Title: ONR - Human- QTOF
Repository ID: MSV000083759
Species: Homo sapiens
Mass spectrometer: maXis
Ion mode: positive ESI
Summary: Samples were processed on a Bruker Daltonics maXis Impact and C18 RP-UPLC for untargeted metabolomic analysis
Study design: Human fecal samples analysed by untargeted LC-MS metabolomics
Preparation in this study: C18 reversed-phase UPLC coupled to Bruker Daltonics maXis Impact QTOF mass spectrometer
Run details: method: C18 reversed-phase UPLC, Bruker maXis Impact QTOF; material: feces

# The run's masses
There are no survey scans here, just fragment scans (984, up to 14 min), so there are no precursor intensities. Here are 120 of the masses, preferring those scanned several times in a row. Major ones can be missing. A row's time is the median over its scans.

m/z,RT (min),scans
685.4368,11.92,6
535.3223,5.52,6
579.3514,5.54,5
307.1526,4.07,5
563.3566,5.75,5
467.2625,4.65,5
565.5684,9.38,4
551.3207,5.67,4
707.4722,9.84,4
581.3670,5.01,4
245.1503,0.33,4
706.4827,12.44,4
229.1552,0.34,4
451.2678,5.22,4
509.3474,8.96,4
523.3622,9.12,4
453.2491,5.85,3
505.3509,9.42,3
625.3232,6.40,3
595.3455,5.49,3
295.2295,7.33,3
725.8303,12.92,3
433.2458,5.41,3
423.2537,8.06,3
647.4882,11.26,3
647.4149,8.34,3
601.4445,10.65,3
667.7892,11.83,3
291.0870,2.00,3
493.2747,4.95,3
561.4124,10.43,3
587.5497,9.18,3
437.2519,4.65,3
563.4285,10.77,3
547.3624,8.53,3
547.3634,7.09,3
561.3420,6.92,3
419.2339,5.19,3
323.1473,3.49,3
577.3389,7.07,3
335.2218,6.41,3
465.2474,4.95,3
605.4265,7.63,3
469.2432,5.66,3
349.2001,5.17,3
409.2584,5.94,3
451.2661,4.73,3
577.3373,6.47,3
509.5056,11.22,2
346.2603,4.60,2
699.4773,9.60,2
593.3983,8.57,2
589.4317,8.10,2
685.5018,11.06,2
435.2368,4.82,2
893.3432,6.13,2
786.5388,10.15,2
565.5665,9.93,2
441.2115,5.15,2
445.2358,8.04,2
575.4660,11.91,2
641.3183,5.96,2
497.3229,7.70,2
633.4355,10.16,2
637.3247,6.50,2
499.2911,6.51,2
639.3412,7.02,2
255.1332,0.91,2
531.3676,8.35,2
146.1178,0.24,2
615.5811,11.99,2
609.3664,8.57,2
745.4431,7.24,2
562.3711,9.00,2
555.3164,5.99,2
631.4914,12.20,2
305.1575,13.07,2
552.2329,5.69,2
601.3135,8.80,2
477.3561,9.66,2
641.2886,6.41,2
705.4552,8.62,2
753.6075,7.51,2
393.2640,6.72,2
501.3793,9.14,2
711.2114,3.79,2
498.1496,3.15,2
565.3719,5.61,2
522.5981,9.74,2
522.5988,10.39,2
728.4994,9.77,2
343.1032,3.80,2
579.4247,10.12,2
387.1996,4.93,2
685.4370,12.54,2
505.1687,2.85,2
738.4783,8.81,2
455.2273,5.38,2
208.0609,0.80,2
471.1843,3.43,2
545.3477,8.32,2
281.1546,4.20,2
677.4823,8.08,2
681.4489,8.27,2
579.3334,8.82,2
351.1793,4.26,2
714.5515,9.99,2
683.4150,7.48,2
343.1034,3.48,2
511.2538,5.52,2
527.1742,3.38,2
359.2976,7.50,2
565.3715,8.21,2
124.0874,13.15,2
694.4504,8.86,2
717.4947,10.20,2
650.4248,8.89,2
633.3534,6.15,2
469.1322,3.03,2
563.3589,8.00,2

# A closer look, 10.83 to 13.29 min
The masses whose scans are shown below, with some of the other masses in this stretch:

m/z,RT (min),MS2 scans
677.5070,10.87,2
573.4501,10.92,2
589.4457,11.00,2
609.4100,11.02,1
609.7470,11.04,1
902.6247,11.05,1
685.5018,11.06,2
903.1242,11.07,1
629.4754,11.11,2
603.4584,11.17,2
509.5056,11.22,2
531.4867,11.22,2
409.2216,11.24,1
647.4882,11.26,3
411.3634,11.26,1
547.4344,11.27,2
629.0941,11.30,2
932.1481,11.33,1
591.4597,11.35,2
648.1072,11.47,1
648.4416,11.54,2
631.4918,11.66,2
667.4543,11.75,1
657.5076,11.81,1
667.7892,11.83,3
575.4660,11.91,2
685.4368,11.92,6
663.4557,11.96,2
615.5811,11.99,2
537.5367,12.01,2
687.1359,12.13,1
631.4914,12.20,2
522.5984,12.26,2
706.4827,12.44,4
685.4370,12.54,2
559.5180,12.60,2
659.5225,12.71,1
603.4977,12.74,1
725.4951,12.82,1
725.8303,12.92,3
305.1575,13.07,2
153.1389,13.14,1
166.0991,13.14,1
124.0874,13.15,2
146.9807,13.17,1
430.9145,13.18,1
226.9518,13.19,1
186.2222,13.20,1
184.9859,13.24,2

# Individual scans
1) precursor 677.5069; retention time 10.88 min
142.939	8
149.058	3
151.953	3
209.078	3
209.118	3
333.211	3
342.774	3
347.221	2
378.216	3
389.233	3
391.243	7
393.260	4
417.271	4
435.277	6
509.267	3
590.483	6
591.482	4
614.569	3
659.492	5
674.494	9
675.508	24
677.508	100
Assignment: Ion formula probably C37H70N2NaO7+. A better scan would help confirm this.

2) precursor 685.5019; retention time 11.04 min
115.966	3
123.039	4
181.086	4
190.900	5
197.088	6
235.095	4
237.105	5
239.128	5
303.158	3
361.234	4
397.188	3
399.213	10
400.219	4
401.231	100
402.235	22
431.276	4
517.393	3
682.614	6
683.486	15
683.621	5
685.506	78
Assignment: Ion formula probably C40H70NaO7+. Confidence 0.64.
Assigned peaks: 685.506 C40H70NaO7+ precursor | 431.276 C24H40NaO5+ | 401.231 C22H34NaO5+ | 399.213 C22H32NaO5+

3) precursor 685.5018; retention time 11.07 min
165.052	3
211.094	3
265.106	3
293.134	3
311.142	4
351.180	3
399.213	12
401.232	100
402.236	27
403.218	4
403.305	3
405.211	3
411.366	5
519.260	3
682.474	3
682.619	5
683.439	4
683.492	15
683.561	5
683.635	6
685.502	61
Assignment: Ion formula probably C40H70NaO7+. Confidence 0.64.
Assigned peaks: 685.502 C40H70NaO7+ precursor | 401.232 C22H34NaO5+ | 399.213 C22H32NaO5+

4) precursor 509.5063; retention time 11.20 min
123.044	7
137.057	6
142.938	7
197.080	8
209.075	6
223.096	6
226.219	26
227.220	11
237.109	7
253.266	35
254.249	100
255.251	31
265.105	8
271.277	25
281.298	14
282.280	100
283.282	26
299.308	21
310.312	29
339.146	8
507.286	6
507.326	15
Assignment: Likely formula C32H64N2O2 ([M+H]+, ion C32H65N2O2+). Confidence 0.92. Likely class: Fatty Acyls.
Chance of each structure for C32H64N2O2 [M+H]+: N-[2-(tetradecanoylamino)ethyl]hexadecanamide, CCCCCCCCCCCCCCCC(=O)NCCNC(=O)CCCCCCCCCCCCC 0.50 | something else 0.50
Assigned peaks: 310.312 C20H40NO+ | 299.308 C18H39N2O+ | 282.280 C18H36NO+ | 281.298 C18H37N2+ | 271.277 C16H35N2O+ | 254.249 C16H32NO+ | 253.266 C16H33N2+ | 226.219 C14H28NO+ | 123.044 C7H7O2+

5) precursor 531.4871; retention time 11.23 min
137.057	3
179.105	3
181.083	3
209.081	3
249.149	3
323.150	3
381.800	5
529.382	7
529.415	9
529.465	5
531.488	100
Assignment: Appears at about the same time as scan 4, and together they fit one molecule, C32H64N2O2, as [M+H]+ there and [M+Na]+ here. So this ion is probably C32H64N2NaO2+.

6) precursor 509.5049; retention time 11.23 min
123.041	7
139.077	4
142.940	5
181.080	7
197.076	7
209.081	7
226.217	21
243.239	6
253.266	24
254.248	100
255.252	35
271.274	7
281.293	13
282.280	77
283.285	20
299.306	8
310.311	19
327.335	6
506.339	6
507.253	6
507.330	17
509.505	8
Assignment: [M+H]+ of C32H64N2O2; a weak lead is N-[2-(tetradecanoylamino)ethyl]hexadecanamide, CCCCCCCCCCCCCCCC(=O)NCCNC(=O)CCCCCCCCCCCCC or something close to it. A better scan would help confirm this. Confidence 0.60.
Assigned peaks: 509.505 C32H65N2O2+ precursor | 310.311 C20H40NO+ | 299.306 C18H39N2O+ | 282.280 C18H36NO+ | 271.274 C16H35N2O+ | 254.248 C16H32NO+ | 253.266 C16H33N2+ | 226.217 C14H28NO+ | 139.077 C8H11O2+

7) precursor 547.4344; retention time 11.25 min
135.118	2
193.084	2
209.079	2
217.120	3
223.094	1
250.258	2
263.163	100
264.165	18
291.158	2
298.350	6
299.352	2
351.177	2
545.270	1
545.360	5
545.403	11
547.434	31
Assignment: Candidate ion formulas, none certain: C29H59N2O7+ 0.09. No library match.

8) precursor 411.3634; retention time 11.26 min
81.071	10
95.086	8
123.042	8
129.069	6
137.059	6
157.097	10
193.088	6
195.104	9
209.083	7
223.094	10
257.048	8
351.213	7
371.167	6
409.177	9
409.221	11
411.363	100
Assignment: Ion formula probably C29H47O+. A better scan would help confirm this.

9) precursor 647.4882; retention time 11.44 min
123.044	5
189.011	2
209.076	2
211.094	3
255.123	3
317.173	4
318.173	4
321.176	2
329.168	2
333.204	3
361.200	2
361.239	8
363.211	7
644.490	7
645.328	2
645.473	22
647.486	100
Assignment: Candidate ion formulas, none certain: C34H67N2O9+ 0.12. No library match.

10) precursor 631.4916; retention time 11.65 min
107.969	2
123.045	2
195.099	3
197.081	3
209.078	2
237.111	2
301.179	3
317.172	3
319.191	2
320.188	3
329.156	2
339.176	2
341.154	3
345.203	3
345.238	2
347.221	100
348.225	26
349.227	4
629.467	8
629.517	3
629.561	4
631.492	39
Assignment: Candidate ion formulas, none certain: C34H67N2O8+ 0.09. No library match.

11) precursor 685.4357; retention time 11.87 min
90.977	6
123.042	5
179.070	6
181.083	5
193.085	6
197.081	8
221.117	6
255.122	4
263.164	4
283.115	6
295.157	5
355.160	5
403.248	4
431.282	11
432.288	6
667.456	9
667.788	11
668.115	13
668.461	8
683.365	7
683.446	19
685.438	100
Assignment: Ion formula probably C42H63NaO4P+. Another ion of the same compound would help confirm this.

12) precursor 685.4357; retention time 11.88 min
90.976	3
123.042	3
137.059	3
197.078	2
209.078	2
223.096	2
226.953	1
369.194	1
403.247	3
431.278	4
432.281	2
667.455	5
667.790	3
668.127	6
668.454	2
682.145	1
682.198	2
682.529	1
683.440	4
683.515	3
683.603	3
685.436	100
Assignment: Ion formula probably C42H63NaO4P+. Another ion of the same compound would help confirm this.

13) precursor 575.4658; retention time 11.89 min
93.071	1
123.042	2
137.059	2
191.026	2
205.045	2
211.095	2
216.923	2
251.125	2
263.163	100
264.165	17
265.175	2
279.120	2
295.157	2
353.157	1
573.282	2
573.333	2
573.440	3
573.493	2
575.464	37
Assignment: Candidate ion formulas, none certain: C31H63N2O7+ 0.23. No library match.

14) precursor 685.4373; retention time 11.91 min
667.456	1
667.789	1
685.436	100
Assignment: Ion formula C42H63NaO4P+; adduct and structure open. Another ion of the same compound would help confirm this.

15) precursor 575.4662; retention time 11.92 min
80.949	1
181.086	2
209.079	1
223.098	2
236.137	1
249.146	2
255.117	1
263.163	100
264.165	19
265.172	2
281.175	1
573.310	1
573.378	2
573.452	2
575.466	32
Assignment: Candidate ion formulas, none certain: C31H63N2O7+ 0.16. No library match.

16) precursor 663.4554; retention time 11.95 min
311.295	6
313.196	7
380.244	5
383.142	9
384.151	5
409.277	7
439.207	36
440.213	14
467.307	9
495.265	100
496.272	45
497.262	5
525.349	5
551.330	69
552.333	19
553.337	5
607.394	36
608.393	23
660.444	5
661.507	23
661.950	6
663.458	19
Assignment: [M+H]+ of C42H63O4P, probably Tris(2,4-di-tert-butylphenyl)phosphate, CC(C)(C)c1ccc(OP(=O)(Oc2ccc(C(C)(C)C)cc2C(C)(C)C)Oc2ccc(C(C)(C)C)cc2C(C)(C)C)c(C(C)(C)C)c1. Confidence 0.82. Likely class: Organic phosphoric acids and derivatives.
Chance of each structure for C42H63O4P [M+H]+: Tris(2,4-di-tert-butylphenyl)phosphate, CC(C)(C)c1ccc(OP(=O)(Oc2ccc(C(C)(C)C)cc2C(C)(C)C)Oc2ccc(C(C)(C)C)cc2C(C)(C)C)c(C(C)(C)C)c1 0.82 | something else 0.18
Assigned peaks: 663.458 C42H64O4P+ precursor | 607.394 C38H56O4P+ loss of C4H8 | 551.330 C34H48O4P+ | 525.349 C33H50O3P+ | 495.265 C30H40O4P+ | 439.207 C26H32O4P+ | 383.142 C22H24O4P+

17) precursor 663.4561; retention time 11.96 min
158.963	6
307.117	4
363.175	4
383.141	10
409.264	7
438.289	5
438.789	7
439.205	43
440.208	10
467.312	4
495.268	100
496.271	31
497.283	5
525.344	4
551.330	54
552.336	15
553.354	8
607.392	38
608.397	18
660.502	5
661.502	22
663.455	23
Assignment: [M+H]+ of C42H63O4P. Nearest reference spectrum Tris(2,4-di-tert-butylphenyl)phosphate, CC(C)(C)c1ccc(OP(=O)(Oc2ccc(C(C)(C)C)cc2C(C)(C)C)Oc2ccc(C(C)(C)C)cc2C(C)(C)C)c(C(C)(C)C)c1; the fit is partial, so an isomer is as likely. Belongs to Organic acids and derivatives / Organic phosphoric acids and derivatives.
Assigned peaks: 663.455 C42H64O4P+ precursor | 607.392 C38H56O4P+ loss of C4H8 | 551.330 C34H48O4P+ | 495.268 C30H40O4P+ | 439.205 C26H32O4P+ | 383.141 C22H24O4P+

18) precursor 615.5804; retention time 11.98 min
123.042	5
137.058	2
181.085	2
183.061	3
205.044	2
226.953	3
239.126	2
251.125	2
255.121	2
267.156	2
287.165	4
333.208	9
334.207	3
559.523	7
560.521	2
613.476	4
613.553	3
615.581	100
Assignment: Reads as inorganic or metal-containing ion. A better scan would help confirm this. Confidence 0.75.

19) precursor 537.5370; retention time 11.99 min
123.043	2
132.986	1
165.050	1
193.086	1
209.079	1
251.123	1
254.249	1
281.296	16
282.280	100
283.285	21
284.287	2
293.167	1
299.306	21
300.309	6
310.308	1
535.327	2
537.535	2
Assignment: [M+H]+ of C34H68N2O2; a weak lead is N-[2-(hexadecanoylamino)ethyl]hexadecanamide, CCCCCCCCCCCCCCCC(=O)NCCNC(=O)CCCCCCCCCCCCCCC or something close to it. Confidence 0.68. Likely class: Fatty Acyls.
Assigned peaks: 537.535 C34H69N2O2+ precursor | 299.306 C18H39N2O+ | 282.280 C18H36NO+ | 281.296 C18H37N2+

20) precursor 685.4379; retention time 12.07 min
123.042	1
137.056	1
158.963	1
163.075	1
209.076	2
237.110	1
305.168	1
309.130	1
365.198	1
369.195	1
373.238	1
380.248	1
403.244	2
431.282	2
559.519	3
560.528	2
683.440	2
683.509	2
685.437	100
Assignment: Appears at about the same time as scan 16, and the two masses fit one molecule, C42H63O4P, as [M+H]+ there and [M+Na]+ here. So this ion is probably C42H63NaO4P+.

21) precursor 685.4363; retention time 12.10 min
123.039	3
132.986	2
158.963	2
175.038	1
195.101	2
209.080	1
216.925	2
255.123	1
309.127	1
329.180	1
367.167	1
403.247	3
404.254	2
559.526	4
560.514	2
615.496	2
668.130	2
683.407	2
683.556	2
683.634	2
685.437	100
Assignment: Appears at about the same time as scan 16, and the two masses fit one molecule, C42H63O4P, as [M+H]+ there and [M+Na]+ here. The ion is then C42H63NaO4P+.

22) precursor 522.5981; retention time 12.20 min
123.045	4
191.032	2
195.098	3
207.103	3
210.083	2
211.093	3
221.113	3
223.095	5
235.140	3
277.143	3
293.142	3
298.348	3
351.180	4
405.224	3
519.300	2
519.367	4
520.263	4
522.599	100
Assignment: Ion formula probably C36H76N+. A better scan would help confirm this.

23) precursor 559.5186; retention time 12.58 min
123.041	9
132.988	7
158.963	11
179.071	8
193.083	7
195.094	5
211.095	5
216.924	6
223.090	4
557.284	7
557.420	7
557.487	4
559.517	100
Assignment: Reads as inorganic or metal-containing ion. A better scan would help confirm this. Confidence 0.72.

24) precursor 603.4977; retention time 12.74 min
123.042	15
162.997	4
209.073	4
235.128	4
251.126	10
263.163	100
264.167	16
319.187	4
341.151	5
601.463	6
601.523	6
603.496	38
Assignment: Candidate ion formulas, none certain: C33H67N2O7+ 0.20. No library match.

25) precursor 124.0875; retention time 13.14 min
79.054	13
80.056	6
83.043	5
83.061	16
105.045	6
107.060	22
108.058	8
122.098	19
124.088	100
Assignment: Ion formula C6H10N3+; adduct and structure open.

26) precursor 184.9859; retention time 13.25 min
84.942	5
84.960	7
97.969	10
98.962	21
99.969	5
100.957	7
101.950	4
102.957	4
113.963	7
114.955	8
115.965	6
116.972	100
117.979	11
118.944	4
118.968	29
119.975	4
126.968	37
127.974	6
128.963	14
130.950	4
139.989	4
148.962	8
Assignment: Reads as inorganic or metal-containing ion. Confidence 0.80.

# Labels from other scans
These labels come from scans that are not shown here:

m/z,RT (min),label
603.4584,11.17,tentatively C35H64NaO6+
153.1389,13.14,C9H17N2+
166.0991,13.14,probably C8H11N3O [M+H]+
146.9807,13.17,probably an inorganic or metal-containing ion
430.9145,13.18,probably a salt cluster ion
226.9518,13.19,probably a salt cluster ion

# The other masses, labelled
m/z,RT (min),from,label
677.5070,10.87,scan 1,tentatively C37H70N2NaO7+
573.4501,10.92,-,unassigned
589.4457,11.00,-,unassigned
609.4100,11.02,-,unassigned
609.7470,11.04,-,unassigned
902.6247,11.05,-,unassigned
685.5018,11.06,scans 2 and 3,tentatively C40H70NaO7+
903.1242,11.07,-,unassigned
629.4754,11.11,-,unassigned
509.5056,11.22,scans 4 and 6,"tentatively N-[2-(tetradecanoylamino)ethyl]hexadecanamide or an isomer, C32H64N2O2 [M+H]+, usually a lab contaminant"
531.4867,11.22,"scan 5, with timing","probably [M+Na]+ of the molecule that gives 509.5056 (C32H64N2O2), usually a lab contaminant"
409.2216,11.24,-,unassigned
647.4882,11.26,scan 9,unassigned
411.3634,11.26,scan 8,tentatively C29H47O+
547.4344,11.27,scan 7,unassigned
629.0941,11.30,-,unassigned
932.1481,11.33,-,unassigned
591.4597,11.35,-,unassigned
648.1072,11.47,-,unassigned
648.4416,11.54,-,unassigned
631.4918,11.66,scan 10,unassigned
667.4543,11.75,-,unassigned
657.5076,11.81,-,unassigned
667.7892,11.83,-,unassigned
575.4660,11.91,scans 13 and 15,unassigned
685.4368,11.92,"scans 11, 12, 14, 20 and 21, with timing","probably [M+Na]+ of the molecule that gives 663.4557 (likely Tris(2,4-di-tert-butylphenyl)phosphate), usually a lab contaminant"
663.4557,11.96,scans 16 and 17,"likely Tris(2,4-di-tert-butylphenyl)phosphate, C42H63O4P [M+H]+, usually a lab contaminant"
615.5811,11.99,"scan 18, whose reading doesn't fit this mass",unassigned
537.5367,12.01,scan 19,"tentatively N-[2-(hexadecanoylamino)ethyl]hexadecanamide or an isomer, C34H68N2O2 [M+H]+, usually a lab contaminant"
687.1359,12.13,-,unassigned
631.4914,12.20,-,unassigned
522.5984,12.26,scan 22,tentatively C36H76N+
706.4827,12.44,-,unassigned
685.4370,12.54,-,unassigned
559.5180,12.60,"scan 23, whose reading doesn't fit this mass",unassigned
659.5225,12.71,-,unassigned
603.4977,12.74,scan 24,unassigned
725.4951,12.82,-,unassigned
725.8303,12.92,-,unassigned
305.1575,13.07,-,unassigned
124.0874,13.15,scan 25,probably C6H10N3+
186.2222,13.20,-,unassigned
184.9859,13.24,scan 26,probably an inorganic or metal-containing ion

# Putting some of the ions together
- At 11.22 min, 2 masses probably come from one molecule, tentatively N-[2-(tetradecanoylamino)ethyl]hexadecanamide or an isomer (C32H64N2O2), usually a lab contaminant: 509.5056 [M+H]+ and 531.4867 [M+Na]+.
- At 11.96 min, 2 masses probably come from one molecule, likely Tris(2,4-di-tert-butylphenyl)phosphate (C42H63O4P), usually a lab contaminant: 663.4557 [M+H]+ and 685.4368 [M+Na]+.